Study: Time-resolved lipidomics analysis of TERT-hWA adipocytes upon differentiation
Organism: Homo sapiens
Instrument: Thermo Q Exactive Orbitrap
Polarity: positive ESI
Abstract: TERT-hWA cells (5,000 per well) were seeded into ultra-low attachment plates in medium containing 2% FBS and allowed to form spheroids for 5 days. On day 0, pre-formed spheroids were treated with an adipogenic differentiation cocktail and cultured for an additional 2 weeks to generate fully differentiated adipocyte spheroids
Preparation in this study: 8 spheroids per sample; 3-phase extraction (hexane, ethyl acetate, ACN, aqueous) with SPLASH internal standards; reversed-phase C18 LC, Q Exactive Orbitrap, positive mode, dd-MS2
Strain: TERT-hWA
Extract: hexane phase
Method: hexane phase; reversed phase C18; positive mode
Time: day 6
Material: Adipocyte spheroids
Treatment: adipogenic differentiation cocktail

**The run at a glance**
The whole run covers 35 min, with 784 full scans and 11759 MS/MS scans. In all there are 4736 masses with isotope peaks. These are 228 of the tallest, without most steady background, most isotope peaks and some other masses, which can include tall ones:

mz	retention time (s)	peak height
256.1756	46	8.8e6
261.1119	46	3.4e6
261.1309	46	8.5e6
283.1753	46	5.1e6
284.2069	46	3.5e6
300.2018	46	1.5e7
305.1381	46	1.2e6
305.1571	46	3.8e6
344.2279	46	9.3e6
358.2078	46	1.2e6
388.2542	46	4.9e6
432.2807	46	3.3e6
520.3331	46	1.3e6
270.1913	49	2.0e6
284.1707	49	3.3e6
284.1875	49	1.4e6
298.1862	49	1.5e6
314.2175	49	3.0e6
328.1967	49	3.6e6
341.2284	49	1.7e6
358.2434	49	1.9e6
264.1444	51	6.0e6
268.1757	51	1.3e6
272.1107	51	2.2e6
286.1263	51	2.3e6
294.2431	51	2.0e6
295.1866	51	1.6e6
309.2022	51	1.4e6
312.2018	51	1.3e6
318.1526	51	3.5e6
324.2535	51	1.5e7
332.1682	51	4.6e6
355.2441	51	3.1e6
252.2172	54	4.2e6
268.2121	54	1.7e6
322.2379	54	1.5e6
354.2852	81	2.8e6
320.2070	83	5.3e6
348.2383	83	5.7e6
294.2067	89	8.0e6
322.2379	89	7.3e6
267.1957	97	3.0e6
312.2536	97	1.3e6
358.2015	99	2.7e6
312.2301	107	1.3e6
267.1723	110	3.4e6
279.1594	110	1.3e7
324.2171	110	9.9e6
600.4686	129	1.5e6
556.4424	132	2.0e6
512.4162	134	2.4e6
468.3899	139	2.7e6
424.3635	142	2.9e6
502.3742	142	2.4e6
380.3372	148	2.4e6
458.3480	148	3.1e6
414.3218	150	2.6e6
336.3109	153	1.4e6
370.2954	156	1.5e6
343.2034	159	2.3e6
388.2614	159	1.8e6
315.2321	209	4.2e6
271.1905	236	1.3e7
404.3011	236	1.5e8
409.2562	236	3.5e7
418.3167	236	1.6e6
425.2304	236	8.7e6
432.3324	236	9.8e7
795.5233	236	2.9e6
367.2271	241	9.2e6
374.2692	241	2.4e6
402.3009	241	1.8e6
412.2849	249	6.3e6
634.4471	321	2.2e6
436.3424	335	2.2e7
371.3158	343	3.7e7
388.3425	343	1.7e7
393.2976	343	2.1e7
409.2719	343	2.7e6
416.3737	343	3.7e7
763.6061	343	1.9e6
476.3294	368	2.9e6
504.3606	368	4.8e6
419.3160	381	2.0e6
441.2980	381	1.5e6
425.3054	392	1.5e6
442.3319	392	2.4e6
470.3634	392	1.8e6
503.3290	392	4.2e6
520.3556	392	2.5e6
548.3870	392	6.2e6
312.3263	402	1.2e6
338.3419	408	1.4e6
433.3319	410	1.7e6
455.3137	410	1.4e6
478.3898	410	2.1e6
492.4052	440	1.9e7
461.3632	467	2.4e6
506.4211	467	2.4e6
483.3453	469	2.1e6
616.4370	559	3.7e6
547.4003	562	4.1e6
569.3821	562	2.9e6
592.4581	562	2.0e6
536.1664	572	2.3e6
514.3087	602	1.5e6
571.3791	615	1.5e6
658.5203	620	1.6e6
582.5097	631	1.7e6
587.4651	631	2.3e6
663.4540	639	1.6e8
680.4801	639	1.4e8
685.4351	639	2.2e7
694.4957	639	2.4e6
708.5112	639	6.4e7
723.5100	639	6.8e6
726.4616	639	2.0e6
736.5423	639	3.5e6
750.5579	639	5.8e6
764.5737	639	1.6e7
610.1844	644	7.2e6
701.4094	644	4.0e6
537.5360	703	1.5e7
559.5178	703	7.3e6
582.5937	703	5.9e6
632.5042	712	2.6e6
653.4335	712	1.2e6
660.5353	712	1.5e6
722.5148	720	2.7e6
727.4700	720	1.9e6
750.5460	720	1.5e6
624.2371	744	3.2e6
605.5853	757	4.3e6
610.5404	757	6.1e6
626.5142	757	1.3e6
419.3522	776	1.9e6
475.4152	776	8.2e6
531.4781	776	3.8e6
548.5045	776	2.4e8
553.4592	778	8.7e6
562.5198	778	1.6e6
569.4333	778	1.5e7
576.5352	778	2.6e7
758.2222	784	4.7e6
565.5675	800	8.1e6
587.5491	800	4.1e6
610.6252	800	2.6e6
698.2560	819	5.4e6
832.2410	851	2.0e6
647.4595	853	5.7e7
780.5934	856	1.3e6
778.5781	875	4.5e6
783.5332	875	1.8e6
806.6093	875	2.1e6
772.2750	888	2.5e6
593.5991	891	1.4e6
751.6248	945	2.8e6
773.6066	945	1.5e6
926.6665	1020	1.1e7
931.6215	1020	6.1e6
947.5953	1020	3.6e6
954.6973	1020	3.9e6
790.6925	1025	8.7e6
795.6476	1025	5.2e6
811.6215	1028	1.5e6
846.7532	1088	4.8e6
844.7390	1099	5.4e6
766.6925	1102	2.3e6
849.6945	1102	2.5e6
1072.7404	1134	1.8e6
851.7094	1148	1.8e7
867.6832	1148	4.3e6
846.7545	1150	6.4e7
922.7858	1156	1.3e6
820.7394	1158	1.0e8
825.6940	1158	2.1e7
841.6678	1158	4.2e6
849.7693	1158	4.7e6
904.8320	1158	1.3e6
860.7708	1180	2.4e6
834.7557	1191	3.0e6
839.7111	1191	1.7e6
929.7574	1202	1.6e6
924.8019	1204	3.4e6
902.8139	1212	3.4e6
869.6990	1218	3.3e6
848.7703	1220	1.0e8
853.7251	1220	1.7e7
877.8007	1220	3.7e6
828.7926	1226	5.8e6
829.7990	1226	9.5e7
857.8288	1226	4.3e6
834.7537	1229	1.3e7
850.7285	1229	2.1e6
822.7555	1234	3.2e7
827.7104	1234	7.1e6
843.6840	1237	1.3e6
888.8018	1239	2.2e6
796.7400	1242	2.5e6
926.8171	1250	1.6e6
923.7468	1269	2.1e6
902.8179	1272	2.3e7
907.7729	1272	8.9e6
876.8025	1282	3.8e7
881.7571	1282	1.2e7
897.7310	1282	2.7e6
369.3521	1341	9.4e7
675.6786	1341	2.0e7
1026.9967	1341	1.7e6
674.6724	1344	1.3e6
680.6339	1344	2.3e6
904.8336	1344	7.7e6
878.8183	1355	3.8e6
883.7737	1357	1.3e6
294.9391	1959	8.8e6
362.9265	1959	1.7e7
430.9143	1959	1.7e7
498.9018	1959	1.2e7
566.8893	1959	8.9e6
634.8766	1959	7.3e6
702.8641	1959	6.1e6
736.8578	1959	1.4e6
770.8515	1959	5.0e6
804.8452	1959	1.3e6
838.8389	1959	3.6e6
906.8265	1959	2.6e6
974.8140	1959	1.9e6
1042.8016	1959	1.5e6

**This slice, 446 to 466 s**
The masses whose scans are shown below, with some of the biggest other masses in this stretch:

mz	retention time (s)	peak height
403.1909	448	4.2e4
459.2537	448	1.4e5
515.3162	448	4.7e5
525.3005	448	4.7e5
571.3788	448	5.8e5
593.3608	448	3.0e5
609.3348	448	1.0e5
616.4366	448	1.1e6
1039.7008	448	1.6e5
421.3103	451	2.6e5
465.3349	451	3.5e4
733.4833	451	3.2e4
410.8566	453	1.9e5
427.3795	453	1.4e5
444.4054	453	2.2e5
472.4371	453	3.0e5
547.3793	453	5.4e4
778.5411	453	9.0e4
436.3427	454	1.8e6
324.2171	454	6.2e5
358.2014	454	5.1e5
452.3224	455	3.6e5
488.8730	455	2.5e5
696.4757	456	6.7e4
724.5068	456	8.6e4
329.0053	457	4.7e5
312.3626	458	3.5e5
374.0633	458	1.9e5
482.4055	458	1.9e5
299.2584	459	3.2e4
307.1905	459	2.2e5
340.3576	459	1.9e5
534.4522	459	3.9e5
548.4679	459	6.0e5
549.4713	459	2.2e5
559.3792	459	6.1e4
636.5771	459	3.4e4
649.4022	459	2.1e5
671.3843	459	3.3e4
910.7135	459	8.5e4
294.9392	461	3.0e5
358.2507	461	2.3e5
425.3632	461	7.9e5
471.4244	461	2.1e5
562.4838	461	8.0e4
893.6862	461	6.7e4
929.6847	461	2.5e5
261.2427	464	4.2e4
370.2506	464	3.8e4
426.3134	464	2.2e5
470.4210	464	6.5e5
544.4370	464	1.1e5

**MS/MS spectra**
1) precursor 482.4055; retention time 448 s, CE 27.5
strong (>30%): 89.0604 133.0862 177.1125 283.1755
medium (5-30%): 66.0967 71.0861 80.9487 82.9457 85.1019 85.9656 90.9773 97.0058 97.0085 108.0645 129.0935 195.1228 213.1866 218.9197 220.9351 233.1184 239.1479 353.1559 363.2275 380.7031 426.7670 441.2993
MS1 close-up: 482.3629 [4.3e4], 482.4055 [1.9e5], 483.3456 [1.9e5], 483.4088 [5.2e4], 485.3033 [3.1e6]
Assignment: Ion C25H56NO7+, likely [M+NH4]+ of C25H52O7; structure open. (p = 0.87). Likely class: Organooxygen compounds.
Ranked candidates for C25H52O7 [M+NH4]+: 27% CCCCCCCCCCCCCOCCOCCOCCOCCOCCOCCO; 8% CCCCCCCCCCCC(C)OCCOCCOCCOCCOCCOCCO (in silico); 65% something else
Peak assignments: 71.0861 = C5H11+; 85.1019 = C6H13+; 195.1228 = C8H19O5+; 213.1866 = C13H25O2+; 283.1755 = C12H27O7+

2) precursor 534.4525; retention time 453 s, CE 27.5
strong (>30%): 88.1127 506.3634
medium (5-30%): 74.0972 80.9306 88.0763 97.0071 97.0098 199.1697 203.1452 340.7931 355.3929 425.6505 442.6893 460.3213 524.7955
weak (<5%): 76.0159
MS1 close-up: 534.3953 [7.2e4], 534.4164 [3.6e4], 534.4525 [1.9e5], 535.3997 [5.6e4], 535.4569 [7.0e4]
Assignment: Ion formula probably C33H60NO4+. A better scan would help confirm this. (p = 0.76).
Peak assignments: 199.1697 = C12H23O2+

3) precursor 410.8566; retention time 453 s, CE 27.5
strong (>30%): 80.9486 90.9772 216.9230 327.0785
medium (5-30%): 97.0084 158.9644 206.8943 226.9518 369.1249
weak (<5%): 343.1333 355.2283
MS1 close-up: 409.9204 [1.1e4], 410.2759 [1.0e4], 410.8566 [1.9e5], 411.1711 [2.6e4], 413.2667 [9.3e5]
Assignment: Reads as salt cluster ion (C4H4O8Cl2Na7+). (p = 0.89)

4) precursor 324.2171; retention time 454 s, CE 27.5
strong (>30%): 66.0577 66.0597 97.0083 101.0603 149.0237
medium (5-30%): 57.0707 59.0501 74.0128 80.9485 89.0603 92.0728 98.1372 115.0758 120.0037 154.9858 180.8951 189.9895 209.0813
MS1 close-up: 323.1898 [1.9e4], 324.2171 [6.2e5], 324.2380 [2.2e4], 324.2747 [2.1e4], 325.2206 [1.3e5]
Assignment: Ion formula probably C18H30NO4+. (p = 0.84). Likely class: Benzene and substituted derivatives.
Ranked candidates for C18H26O4 [M+NH4]+: 7% 4-O-heptyl 1-O-propyl benzene-1,4-dicarboxylate, CCCCCCCOC(=O)c1ccc(C(=O)OCCC)cc1; 4% CCCOC(=O)c1ccccc1C(=O)OC(C(C)C)C(C)C; 89% something else
Peak assignments: 57.0707 = C4H9+; 59.0501 = C3H7O+; 101.0603 = C5H9O2+; 115.0758 = C6H11O2+; 149.0237 = C8H5O3+; 209.0813 = C11H13O4+

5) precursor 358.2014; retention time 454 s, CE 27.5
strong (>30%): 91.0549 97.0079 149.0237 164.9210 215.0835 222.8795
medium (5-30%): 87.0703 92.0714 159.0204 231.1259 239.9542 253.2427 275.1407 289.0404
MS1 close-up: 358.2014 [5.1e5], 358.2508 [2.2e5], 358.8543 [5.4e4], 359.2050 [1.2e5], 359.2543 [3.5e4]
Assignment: Ion formula probably C21H28NO4+. This spectrum alone may not be enough to confirm it. Much of the strong signal is not assigned to this ion.

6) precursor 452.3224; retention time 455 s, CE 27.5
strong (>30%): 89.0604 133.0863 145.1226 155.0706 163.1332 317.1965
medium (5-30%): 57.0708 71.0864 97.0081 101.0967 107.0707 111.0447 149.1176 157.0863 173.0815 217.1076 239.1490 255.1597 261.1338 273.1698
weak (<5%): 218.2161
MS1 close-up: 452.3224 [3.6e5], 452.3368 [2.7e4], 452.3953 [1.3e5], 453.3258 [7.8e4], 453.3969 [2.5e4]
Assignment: Likely Bis[2-(2-butoxyethoxy)ethyl] hexandioate, CCCCOCCOCCOC(=O)CCCCC(=O)OCCOCCOCCCC (C22H42O8, [M+NH4]+). (p = 0.72).
Ranked candidates for C22H42O8 [M+NH4]+: 72% Bis[2-(2-butoxyethoxy)ethyl] hexandioate, CCCCOCCOCCOC(=O)CCCCC(=O)OCCOCCOCCCC; 28% something else
Peak assignments: 57.0708 = C4H9+ (piece *CCCC); 71.0864 = C5H11+; 89.0604 = C4H9O2+; 101.0967 = C6H13O+ (piece *CCOCCCC); 107.0707 = C4H11O3+; 111.0447 = C6H7O2+; 133.0863 = C6H13O3+; 145.1226 = C8H17O2+ (piece *CCOCCOCCCC); 149.1176 = C7H17O3+; 155.0706 = C8H11O3+; 157.0863 = C8H13O3+; 163.1332 = C8H19O3+ (piece *OCCOCCOCCCC); 173.0815 = C8H13O4+; 217.1076 = C10H17O5+; 239.1490 = C10H23O6+

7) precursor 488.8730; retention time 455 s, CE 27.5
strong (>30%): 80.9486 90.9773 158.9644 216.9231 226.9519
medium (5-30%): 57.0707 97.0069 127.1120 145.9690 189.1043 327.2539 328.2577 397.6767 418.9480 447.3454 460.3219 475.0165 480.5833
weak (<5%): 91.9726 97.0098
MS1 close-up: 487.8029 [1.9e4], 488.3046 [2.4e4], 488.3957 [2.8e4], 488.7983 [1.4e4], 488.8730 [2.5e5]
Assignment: Reads as inorganic or metal-containing ion. (p = 0.80)

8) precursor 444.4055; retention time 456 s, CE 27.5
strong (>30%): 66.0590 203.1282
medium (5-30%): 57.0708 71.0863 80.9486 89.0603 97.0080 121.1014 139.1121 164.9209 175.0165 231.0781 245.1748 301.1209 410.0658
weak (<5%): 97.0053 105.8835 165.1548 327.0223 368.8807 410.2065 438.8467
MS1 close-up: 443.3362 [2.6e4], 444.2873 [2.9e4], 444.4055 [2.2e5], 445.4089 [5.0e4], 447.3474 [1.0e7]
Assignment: Ion formula probably C26H54NO4+. (p = 0.82).
Ranked candidates for C26H50O4 [M+NH4]+: 22% Dioctyl sebacate, CCCCCCCCOC(=O)CCCCCCCCC(=O)OCCCCCCCC; 13% 10-hexadecoxy-10-oxodecanoic acid, CCCCCCCCCCCCCCCCOC(=O)CCCCCCCCC(=O)O; 3% CCCCCCCCCCCCCCCC(=O)OC(CCCCCC)CC(=O)OC (in silico); 3% bis (2ethylhexyl) sebacate, CCCCC(CC)COC(=O)CCCCCCCCC(=O)OCC(CC)CCCC; 59% something else
Peak assignments: 57.0708 = C4H9+; 71.0863 = C5H11+; 121.1014 = C9H13+; 139.1121 = C9H15O+; 203.1282 = C10H19O4+; 245.1748 = C13H25O4+

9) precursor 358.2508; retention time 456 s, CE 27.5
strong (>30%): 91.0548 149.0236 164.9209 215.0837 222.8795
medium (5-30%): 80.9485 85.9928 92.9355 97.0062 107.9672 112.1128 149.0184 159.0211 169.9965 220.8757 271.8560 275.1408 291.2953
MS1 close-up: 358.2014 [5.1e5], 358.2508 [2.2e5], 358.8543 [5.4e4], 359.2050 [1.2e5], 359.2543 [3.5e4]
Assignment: Fragments with one fitting formula: 149.0236 C8H5O3+, 112.1128 C7H14N+, 91.0548 C7H7+. Possible markers: 149.0236 (phthalate), 91.0548 (benzyl or tropylium). No confident formula. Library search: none. The spectrum may be mixed.

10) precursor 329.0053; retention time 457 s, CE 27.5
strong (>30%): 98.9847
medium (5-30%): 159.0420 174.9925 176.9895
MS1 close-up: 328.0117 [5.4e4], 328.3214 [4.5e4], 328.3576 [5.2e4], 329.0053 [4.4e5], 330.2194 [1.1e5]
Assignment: Ion formula probably C9H19Cl3O4P+. The selected precursor is its M+2 isotope peak.

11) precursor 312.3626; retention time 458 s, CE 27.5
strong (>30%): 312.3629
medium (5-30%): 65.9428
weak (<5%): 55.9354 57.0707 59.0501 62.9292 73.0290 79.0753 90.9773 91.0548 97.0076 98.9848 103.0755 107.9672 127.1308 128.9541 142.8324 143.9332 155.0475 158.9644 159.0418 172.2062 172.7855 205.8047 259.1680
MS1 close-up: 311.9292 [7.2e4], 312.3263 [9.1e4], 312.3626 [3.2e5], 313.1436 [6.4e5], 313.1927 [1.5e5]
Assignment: Ion formula probably C21H46N+. This spectrum alone may not be enough to confirm it.

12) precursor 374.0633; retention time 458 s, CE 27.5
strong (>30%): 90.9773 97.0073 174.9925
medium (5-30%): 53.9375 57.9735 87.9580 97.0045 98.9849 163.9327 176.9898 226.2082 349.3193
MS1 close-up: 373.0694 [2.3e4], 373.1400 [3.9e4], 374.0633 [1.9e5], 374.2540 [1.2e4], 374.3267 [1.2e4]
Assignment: Reads as inorganic or metal-containing ion. A better scan would help confirm this. (p = 0.78)

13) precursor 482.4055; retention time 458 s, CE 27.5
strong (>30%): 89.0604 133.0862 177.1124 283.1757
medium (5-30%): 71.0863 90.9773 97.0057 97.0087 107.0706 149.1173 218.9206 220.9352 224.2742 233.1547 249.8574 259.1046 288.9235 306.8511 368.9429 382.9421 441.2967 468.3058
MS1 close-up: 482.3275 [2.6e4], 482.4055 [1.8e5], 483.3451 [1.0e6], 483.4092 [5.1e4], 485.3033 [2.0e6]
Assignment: Ion C25H56NO7+, likely [M+NH4]+ of C25H52O7; structure open. (p = 0.87).
Ranked candidates for C25H52O7 [M+NH4]+: 27% CCCCCCCCCCCCCOCCOCCOCCOCCOCCOCCO; 8% CCCCCCCCCCCC(C)OCCOCCOCCOCCOCCOCCO (in silico); 65% something else
Peak assignments: 71.0863 = C5H11+; 107.0706 = C4H11O3+; 149.1173 = C7H17O3+; 233.1547 = C15H21O2+; 283.1757 = C12H27O7+

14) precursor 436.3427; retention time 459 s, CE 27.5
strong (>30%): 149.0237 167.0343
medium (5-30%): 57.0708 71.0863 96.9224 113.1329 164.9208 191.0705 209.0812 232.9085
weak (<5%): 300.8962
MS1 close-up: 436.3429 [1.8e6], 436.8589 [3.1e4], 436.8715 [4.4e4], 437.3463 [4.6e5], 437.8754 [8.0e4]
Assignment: [M+NH4]+ of C26H42O4; a weak lead is Diisononyl phthalate, CC(C)CCCCCCOC(=O)c1ccccc1C(=O)OCCCCCCC(C)C or something close to it. (p = 0.68).
Ranked candidates for C26H42O4 [M+NH4]+: 27% Diisononyl phthalate, CC(C)CCCCCCOC(=O)c1ccccc1C(=O)OCCCCCCC(C)C; 3% 3-O-pentadecyl 1-O-propyl benzene-1,3-dicarboxylate, CCCCCCCCCCCCCCCOC(=O)c1cccc(C(=O)OCCC)c1; 3% Dinonyl phthalate, CCCCCCCCCOC(=O)c1ccccc1C(=O)OCCCCCCCCC; 3% Octyl decyl phthalate, CCCCCCCCCCOC(=O)c1ccccc1C(=O)OCCCCCCCC; 64% something else
Peak assignments: 57.0708 = C4H9+; 71.0863 = C5H11+; 113.1329 = C8H17+; 149.0237 = C8H5O3+; 167.0343 = C8H7O4+; 191.0705 = C11H11O3+; 209.0812 = C11H13O4+

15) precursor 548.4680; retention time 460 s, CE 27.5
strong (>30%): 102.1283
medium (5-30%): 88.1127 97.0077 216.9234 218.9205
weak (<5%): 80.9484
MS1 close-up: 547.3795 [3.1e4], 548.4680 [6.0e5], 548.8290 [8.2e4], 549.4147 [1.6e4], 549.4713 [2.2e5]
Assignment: Fragments with one fitting formula: 102.1283 C6H16N+, 88.1127 C5H14N+. Tentative formulas, best first: C34H62NO4+ 0.80. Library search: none.

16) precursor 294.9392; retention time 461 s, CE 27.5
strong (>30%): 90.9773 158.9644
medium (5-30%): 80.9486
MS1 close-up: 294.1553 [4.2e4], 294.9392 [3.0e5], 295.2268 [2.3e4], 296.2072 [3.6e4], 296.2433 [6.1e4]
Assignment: Reads as salt cluster ion. (p = 0.80)

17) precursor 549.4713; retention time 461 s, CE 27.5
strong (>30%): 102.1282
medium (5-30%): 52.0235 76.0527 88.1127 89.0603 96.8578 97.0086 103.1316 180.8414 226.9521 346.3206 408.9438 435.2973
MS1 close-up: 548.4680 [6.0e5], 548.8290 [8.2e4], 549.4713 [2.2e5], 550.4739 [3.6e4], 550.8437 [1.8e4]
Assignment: Fragments with one fitting formula: 102.1282 C6H16N+, 89.0603 C4H9O2+, 88.1127 C5H14N+. No confident formula. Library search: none.

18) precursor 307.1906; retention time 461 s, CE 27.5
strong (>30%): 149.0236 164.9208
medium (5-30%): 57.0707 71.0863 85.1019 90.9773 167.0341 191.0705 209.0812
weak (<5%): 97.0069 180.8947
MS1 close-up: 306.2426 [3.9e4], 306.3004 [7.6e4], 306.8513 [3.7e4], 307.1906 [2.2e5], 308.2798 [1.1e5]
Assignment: Ion C18H27O4+, likely [M+H]+ of C18H26O4; structure open. (p = 0.92). Likely class: Benzene and substituted derivatives.
Peak assignments: 57.0707 = C4H9+; 71.0863 = C5H11+; 85.1019 = C6H13+; 149.0236 = C8H5O3+; 167.0341 = C8H7O4+; 191.0705 = C11H11O3+; 209.0812 = C11H13O4+ (loss of C7H14)

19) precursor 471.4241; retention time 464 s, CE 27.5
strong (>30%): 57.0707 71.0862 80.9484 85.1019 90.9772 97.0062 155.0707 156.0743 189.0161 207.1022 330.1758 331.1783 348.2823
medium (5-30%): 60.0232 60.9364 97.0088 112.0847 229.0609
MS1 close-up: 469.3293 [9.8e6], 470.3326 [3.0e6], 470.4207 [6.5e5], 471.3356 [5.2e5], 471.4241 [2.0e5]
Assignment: Ion formula probably C28H56NO4+. The selected precursor is its M+1 isotope peak. The spectrum may be mixed.

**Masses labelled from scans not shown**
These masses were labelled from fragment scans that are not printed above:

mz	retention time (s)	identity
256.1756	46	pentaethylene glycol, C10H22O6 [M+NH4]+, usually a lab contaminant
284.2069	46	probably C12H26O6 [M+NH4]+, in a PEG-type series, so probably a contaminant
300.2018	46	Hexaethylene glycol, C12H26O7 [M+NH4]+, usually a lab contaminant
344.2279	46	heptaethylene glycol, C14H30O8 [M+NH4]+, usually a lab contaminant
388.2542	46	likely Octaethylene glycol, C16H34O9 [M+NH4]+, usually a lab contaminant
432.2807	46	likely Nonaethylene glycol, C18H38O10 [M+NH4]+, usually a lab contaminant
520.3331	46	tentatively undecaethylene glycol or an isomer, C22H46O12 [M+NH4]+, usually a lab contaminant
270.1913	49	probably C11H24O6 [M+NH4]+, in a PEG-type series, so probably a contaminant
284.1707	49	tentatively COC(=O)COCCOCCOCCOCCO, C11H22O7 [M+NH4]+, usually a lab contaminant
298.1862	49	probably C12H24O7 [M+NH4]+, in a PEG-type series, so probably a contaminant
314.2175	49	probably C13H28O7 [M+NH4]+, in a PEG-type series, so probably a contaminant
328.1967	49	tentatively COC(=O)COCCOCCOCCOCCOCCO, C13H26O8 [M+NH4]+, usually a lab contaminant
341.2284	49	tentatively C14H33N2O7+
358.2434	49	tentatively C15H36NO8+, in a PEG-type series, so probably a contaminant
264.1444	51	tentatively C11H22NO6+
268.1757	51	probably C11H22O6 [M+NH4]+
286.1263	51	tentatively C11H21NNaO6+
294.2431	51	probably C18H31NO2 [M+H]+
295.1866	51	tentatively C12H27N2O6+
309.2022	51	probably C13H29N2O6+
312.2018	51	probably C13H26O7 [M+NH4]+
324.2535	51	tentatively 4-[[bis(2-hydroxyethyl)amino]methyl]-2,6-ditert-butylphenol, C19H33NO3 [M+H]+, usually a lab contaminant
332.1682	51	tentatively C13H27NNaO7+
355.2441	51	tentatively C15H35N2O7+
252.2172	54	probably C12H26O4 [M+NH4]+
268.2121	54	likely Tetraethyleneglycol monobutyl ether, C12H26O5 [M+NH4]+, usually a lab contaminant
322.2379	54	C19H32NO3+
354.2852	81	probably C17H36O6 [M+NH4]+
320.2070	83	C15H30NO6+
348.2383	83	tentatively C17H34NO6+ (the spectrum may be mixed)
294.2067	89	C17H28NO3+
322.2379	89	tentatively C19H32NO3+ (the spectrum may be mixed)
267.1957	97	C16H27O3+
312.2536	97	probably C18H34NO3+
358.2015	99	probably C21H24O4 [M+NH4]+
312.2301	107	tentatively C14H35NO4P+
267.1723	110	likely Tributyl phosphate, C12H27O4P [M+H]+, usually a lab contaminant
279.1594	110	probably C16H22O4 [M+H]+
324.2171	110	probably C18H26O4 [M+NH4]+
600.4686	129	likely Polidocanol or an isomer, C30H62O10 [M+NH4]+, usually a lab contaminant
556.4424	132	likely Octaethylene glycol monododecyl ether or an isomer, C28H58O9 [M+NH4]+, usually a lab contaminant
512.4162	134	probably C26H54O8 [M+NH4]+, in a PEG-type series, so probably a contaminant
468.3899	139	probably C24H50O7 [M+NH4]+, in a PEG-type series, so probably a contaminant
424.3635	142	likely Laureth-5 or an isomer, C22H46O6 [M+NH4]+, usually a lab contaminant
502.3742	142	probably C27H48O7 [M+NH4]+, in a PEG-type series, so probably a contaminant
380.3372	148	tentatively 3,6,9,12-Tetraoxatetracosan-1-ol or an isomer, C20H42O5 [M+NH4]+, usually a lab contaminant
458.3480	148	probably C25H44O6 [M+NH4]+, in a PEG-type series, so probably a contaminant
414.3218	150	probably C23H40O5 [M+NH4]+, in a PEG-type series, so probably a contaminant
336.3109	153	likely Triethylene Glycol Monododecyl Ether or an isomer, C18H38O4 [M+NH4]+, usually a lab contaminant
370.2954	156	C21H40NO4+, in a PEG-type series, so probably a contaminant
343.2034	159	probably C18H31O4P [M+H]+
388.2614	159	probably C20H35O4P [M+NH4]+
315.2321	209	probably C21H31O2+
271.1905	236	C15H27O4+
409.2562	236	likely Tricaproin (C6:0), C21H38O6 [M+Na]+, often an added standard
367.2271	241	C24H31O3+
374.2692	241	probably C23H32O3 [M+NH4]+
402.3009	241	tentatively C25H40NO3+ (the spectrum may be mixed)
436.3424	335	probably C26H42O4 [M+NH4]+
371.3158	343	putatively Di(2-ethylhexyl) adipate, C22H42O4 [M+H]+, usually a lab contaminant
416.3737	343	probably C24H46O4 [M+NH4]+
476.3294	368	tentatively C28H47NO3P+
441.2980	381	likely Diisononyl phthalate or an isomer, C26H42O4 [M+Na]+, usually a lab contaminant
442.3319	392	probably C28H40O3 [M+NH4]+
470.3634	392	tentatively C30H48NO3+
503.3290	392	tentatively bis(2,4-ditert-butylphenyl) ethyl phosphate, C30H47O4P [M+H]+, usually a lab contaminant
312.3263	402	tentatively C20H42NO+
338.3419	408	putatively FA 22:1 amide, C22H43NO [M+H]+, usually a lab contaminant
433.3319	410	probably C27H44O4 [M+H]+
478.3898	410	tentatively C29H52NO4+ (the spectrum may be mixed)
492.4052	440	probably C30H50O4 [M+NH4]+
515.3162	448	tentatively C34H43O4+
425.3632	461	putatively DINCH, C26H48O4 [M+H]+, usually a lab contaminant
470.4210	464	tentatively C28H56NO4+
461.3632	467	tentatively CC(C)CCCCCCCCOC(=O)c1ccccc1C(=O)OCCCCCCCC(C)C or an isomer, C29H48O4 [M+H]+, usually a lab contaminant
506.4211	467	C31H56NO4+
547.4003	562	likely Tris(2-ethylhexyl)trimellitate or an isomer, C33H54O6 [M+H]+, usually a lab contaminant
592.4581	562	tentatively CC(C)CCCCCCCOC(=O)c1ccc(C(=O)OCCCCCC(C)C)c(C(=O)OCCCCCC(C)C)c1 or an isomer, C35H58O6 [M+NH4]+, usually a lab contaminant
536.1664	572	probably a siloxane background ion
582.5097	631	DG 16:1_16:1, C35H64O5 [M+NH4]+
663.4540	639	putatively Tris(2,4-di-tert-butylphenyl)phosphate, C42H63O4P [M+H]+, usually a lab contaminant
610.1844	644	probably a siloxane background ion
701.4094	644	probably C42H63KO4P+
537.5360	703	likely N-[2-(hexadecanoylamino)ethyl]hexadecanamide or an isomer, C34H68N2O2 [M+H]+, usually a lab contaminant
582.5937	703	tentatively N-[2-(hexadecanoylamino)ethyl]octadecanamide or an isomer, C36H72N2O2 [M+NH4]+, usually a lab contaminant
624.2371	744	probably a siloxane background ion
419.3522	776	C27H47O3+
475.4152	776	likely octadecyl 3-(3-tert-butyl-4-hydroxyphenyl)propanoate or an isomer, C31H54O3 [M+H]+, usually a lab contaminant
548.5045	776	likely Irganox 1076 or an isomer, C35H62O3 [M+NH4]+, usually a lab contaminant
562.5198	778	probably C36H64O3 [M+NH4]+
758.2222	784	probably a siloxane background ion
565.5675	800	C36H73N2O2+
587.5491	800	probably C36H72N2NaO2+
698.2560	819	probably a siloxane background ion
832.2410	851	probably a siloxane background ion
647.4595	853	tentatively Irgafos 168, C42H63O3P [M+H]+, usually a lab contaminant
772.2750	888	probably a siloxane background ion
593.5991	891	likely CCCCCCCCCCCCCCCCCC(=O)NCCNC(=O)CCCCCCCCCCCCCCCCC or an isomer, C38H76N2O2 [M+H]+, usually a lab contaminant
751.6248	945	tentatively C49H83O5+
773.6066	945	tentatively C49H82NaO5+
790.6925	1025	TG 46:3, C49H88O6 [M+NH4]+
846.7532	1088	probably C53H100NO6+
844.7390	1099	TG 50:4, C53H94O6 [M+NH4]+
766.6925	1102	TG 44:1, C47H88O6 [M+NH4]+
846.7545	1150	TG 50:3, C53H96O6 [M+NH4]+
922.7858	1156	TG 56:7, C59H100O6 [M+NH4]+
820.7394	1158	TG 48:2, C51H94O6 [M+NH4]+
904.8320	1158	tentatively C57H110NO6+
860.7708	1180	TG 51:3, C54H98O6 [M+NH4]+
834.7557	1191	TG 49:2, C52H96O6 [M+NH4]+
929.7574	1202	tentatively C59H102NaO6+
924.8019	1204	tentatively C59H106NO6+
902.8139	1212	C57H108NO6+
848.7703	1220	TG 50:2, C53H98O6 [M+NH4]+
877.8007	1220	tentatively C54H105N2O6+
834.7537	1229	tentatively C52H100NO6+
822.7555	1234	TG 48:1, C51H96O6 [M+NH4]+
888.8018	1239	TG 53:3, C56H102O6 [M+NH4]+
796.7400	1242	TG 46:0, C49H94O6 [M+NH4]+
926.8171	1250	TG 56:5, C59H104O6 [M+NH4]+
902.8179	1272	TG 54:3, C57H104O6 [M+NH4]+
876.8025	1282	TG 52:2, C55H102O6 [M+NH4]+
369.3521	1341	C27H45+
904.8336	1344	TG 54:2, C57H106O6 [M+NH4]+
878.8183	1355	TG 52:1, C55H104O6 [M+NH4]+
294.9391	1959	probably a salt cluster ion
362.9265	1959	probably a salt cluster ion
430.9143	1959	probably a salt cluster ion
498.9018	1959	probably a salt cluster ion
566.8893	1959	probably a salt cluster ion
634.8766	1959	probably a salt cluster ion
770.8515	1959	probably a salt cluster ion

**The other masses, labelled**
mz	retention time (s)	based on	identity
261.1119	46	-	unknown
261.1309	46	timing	probably [M+Na]+ of the molecule that gives 256.1756 (pentaethylene glycol), usually a lab contaminant
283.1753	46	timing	probably [M+H]+ of the molecule that gives 300.2018 (Hexaethylene glycol), usually a lab contaminant
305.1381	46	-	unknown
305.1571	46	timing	probably [M+Na]+ of the molecule that gives 300.2018 (Hexaethylene glycol), usually a lab contaminant
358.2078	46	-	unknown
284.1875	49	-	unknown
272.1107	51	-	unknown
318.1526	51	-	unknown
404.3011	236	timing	probably [M+NH4]+ of the molecule that gives 409.2562 (likely Tricaproin (C6:0)), often an added standard
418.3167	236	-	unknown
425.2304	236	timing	probably [M+K]+ of the molecule that gives 409.2562 (likely Tricaproin (C6:0)), often an added standard
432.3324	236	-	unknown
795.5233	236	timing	probably [2M+Na]+ of the molecule that gives 409.2562 (likely Tricaproin (C6:0)), often an added standard
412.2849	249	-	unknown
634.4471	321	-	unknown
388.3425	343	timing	probably [M+NH4]+ of the molecule that gives 371.3158 (putatively Di(2-ethylhexyl) adipate), usually a lab contaminant
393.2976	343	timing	probably [M+Na]+ of the molecule that gives 371.3158 (putatively Di(2-ethylhexyl) adipate), usually a lab contaminant
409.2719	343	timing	probably [M+K]+ of the molecule that gives 371.3158 (putatively Di(2-ethylhexyl) adipate), usually a lab contaminant
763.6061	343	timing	probably [2M+Na]+ of the molecule that gives 371.3158 (putatively Di(2-ethylhexyl) adipate), usually a lab contaminant
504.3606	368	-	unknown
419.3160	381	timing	probably [M+H]+ of the molecule that gives 441.2980 (likely Diisononyl phthalate or an isomer), usually a lab contaminant
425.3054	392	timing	probably [M+H]+ of the molecule that gives 442.3319 (C28H40O3)
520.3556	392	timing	probably [M+NH4]+ of the molecule that gives 503.3290 (tentatively bis(2,4-ditert-butylphenyl) ethyl phosphate), usually a lab contaminant
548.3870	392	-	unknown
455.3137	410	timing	probably [M+Na]+ of the molecule that gives 433.3319 (C27H44O4)
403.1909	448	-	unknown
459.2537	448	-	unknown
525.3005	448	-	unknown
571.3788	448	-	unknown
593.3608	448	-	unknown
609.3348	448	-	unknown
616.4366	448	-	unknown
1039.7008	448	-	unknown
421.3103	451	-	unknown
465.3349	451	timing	probably [M+K]+ of the molecule that gives 444.4054 (tentatively C26H50O4)
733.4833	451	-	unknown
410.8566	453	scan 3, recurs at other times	probably a salt cluster ion (perhaps background, or a peak's tail)
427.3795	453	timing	probably [M+H]+ of the molecule that gives 444.4054 (tentatively C26H50O4)
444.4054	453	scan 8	tentatively C26H54NO4+, which with 427.3795 and 465.3349 fits [M+NH4]+ of C26H50O4
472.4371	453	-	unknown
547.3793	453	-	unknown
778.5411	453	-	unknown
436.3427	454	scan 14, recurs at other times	tentatively Diisononyl phthalate or an isomer, C26H42O4 [M+NH4]+, usually a lab contaminant (perhaps background, or a peak's tail)
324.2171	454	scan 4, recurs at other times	tentatively C18H30NO4+ (perhaps background, or a peak's tail)
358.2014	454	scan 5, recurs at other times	tentatively C21H28NO4+ (the spectrum may be mixed) (perhaps background, or a peak's tail)
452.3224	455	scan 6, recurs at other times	likely Bis[2-(2-butoxyethoxy)ethyl] hexandioate, C22H42O8 [M+NH4]+, usually a lab contaminant (perhaps background, or a peak's tail)
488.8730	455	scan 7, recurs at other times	probably an inorganic or metal-containing ion (perhaps background, or a peak's tail)
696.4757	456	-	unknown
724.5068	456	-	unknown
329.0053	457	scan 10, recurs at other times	perhaps an isotope peak of C9H19Cl3O4P+ (perhaps background, or a peak's tail)
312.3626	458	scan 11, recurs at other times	tentatively C21H46N+ (perhaps background, or a peak's tail)
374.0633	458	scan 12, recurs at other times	probably an inorganic or metal-containing ion (perhaps background, or a peak's tail)
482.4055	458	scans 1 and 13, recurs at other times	probably C25H52O7 [M+NH4]+ (perhaps background, or a peak's tail)
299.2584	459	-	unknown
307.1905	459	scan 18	probably C18H26O4 [M+H]+
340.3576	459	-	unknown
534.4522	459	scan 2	tentatively C33H60NO4+
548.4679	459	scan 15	unknown
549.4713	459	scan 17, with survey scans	probably an isotope peak of 548.4679
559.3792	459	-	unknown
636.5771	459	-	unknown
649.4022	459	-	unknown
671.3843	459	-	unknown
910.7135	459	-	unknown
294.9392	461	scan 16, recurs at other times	probably a salt cluster ion (perhaps background, or a peak's tail)
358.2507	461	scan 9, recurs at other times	unknown (perhaps background, or a peak's tail)
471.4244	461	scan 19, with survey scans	probably an isotope peak of 470.4210
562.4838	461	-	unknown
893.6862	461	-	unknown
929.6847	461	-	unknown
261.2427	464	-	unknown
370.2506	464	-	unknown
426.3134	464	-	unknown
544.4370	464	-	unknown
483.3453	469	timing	probably [M+Na]+ of the molecule that gives 461.3632 (C29H48O4), usually a lab contaminant
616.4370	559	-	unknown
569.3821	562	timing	probably [M+Na]+ of the molecule that gives 547.4003 (likely Tris(2-ethylhexyl)trimellitate or an isomer), usually a lab contaminant
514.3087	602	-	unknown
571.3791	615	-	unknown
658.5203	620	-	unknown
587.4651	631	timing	probably [M+Na]+ of the molecule that gives 582.5097 (DG 16:1_16:1)
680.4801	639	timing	probably [M+NH4]+ of the molecule that gives 663.4540 (putatively Tris(2,4-di-tert-butylphenyl)phosphate), usually a lab contaminant
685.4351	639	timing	probably [M+Na]+ of the molecule that gives 663.4540 (putatively Tris(2,4-di-tert-butylphenyl)phosphate), usually a lab contaminant
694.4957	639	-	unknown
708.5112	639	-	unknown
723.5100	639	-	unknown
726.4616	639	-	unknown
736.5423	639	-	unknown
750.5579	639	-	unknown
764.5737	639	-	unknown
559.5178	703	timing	probably [M+Na]+ of the molecule that gives 537.5360 (likely N-[2-(hexadecanoylamino)ethyl]hexadecanamide or an isomer), usually a lab contaminant
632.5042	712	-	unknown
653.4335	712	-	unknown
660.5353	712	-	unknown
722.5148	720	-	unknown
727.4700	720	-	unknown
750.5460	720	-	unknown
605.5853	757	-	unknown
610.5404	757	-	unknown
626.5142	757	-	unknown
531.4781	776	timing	probably [M+H]+ of the molecule that gives 548.5045 (likely Irganox 1076 or an isomer), usually a lab contaminant
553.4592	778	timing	probably [M+Na]+ of the molecule that gives 548.5045 (likely Irganox 1076 or an isomer), usually a lab contaminant
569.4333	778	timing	probably [M+K]+ of the molecule that gives 548.5045 (likely Irganox 1076 or an isomer), usually a lab contaminant
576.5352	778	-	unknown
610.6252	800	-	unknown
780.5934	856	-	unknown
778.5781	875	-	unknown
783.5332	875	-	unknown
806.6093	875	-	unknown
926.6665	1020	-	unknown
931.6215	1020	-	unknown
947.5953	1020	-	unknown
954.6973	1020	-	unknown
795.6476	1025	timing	probably [M+Na]+ of the molecule that gives 790.6925 (TG 46:3)
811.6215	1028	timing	probably [M+K]+ of the molecule that gives 790.6925 (TG 46:3)
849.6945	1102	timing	probably [M+Na]+ of the molecule that gives 844.7390 (TG 50:4)
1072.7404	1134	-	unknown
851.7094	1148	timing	probably [M+Na]+ of the molecule that gives 846.7545 (TG 50:3)
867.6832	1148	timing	probably [M+K]+ of the molecule that gives 846.7545 (TG 50:3)
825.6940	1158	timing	probably [M+Na]+ of the molecule that gives 820.7394 (TG 48:2)
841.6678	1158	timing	probably [M+K]+ of the molecule that gives 820.7394 (TG 48:2)
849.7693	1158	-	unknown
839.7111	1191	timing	probably [M+Na]+ of the molecule that gives 834.7557 (TG 49:2)
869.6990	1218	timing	probably [M+K]+ of the molecule that gives 848.7703 (TG 50:2)
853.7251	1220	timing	probably [M+Na]+ of the molecule that gives 848.7703 (TG 50:2)
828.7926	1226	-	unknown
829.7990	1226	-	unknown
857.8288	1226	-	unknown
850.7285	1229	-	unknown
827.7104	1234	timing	probably [M+Na]+ of the molecule that gives 822.7555 (TG 48:1)
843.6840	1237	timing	probably [M+K]+ of the molecule that gives 822.7555 (TG 48:1)
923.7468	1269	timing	probably [M+K]+ of the molecule that gives 902.8179 (TG 54:3)
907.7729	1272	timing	probably [M+Na]+ of the molecule that gives 902.8179 (TG 54:3)
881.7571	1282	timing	probably [M+Na]+ of the molecule that gives 876.8025 (TG 52:2)
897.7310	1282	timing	probably [M+K]+ of the molecule that gives 876.8025 (TG 52:2)
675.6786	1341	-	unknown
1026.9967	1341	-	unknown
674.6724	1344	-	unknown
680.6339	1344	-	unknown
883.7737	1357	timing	probably [M+Na]+ of the molecule that gives 878.8183 (TG 52:1)
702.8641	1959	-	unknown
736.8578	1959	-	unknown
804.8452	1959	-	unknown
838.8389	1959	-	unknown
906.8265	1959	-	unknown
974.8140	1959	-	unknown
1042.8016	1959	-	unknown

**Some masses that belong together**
- At 46 s, 3 masses probably come from one molecule, Hexaethylene glycol (C12H26O7), usually a lab contaminant: 300.2018 [M+NH4]+, 283.1753 [M+H]+ and 305.1571 [M+Na]+.
- At 46 s, 2 masses probably come from one molecule, pentaethylene glycol (C10H22O6), usually a lab contaminant: 256.1756 [M+NH4]+ and 261.1309 [M+Na]+.
- At 236 s, 4 masses probably come from one molecule, likely Tricaproin (C6:0) (C21H38O6), often an added standard: 409.2562 [M+Na]+, 404.3011 [M+NH4]+, 425.2304 [M+K]+ and 795.5233 [2M+Na]+.
- At 343 s, 5 masses probably come from one molecule, putatively Di(2-ethylhexyl) adipate (C22H42O4), usually a lab contaminant: 371.3158 [M+H]+, 393.2976 [M+Na]+, 388.3425 [M+NH4]+, 409.2719 [M+K]+ and 763.6061 [2M+Na]+.
- At 381 s, 2 masses probably come from one molecule, likely Diisononyl phthalate or an isomer (C26H42O4), usually a lab contaminant: 441.2980 [M+Na]+ and 419.3160 [M+H]+.
- At 392 s, 2 masses probably come from one molecule, tentatively bis(2,4-ditert-butylphenyl) ethyl phosphate (C30H47O4P), usually a lab contaminant: 503.3290 [M+H]+ and 520.3556 [M+NH4]+.
- At 392 s, 2 masses probably come from one molecule, C28H40O3: 442.3319 [M+NH4]+ and 425.3054 [M+H]+.
- At 410 s, 2 masses probably come from one molecule, C27H44O4: 433.3319 [M+H]+ and 455.3137 [M+Na]+.
- At 453 s, 3 masses probably come from one molecule, C26H50O4: 444.4054 [M+NH4]+, 427.3795 [M+H]+ and 465.3349 [M+K]+.
- At 467 s, 2 masses probably come from one molecule, tentatively CC(C)CCCCCCCCOC(=O)c1ccccc1C(=O)OCCCCCCCC(C)C or an isomer (C29H48O4), usually a lab contaminant: 461.3632 [M+H]+ and 483.3453 [M+Na]+.
- At 562 s, 2 masses probably come from one molecule, likely Tris(2-ethylhexyl)trimellitate or an isomer (C33H54O6), usually a lab contaminant: 547.4003 [M+H]+ and 569.3821 [M+Na]+.
- At 631 s, 2 masses probably come from one molecule, DG 16:1_16:1 (C35H64O5): 582.5097 [M+NH4]+ and 587.4651 [M+Na]+.
- At 639 s, 3 masses probably come from one molecule, putatively Tris(2,4-di-tert-butylphenyl)phosphate (C42H63O4P), usually a lab contaminant: 663.4540 [M+H]+, 685.4351 [M+Na]+ and 680.4801 [M+NH4]+.
- At 703 s, 2 masses probably come from one molecule, likely N-[2-(hexadecanoylamino)ethyl]hexadecanamide or an isomer (C34H68N2O2), usually a lab contaminant: 537.5360 [M+H]+ and 559.5178 [M+Na]+.
- At 776 s, 4 masses probably come from one molecule, likely Irganox 1076 or an isomer (C35H62O3), usually a lab contaminant: 548.5045 [M+NH4]+, 531.4781 [M+H]+, 553.4592 [M+Na]+ and 569.4333 [M+K]+.
- At 1025 s, 3 masses probably come from one molecule, TG 46:3 (C49H88O6): 790.6925 [M+NH4]+, 795.6476 [M+Na]+ and 811.6215 [M+K]+.
- At 1099 s, 2 masses probably come from one molecule, TG 50:4 (C53H94O6): 844.7390 [M+NH4]+ and 849.6945 [M+Na]+.
- At 1150 s, 3 masses probably come from one molecule, TG 50:3 (C53H96O6): 846.7545 [M+NH4]+, 851.7094 [M+Na]+ and 867.6832 [M+K]+.
- At 1158 s, 3 masses probably come from one molecule, TG 48:2 (C51H94O6): 820.7394 [M+NH4]+, 825.6940 [M+Na]+ and 841.6678 [M+K]+.
- At 1191 s, 2 masses probably come from one molecule, TG 49:2 (C52H96O6): 834.7557 [M+NH4]+ and 839.7111 [M+Na]+.
- At 1220 s, 3 masses probably come from one molecule, TG 50:2 (C53H98O6): 848.7703 [M+NH4]+, 853.7251 [M+Na]+ and 869.6990 [M+K]+.
- At 1234 s, 3 masses probably come from one molecule, TG 48:1 (C51H96O6): 822.7555 [M+NH4]+, 827.7104 [M+Na]+ and 843.6840 [M+K]+.
- At 1272 s, 3 masses probably come from one molecule, TG 54:3 (C57H104O6): 902.8179 [M+NH4]+, 907.7729 [M+Na]+ and 923.7468 [M+K]+.
- At 1282 s, 3 masses probably come from one molecule, TG 52:2 (C55H102O6): 876.8025 [M+NH4]+, 881.7571 [M+Na]+ and 897.7310 [M+K]+.
- At 1355 s, 2 masses probably come from one molecule, TG 52:1 (C55H104O6): 878.8183 [M+NH4]+ and 883.7737 [M+Na]+.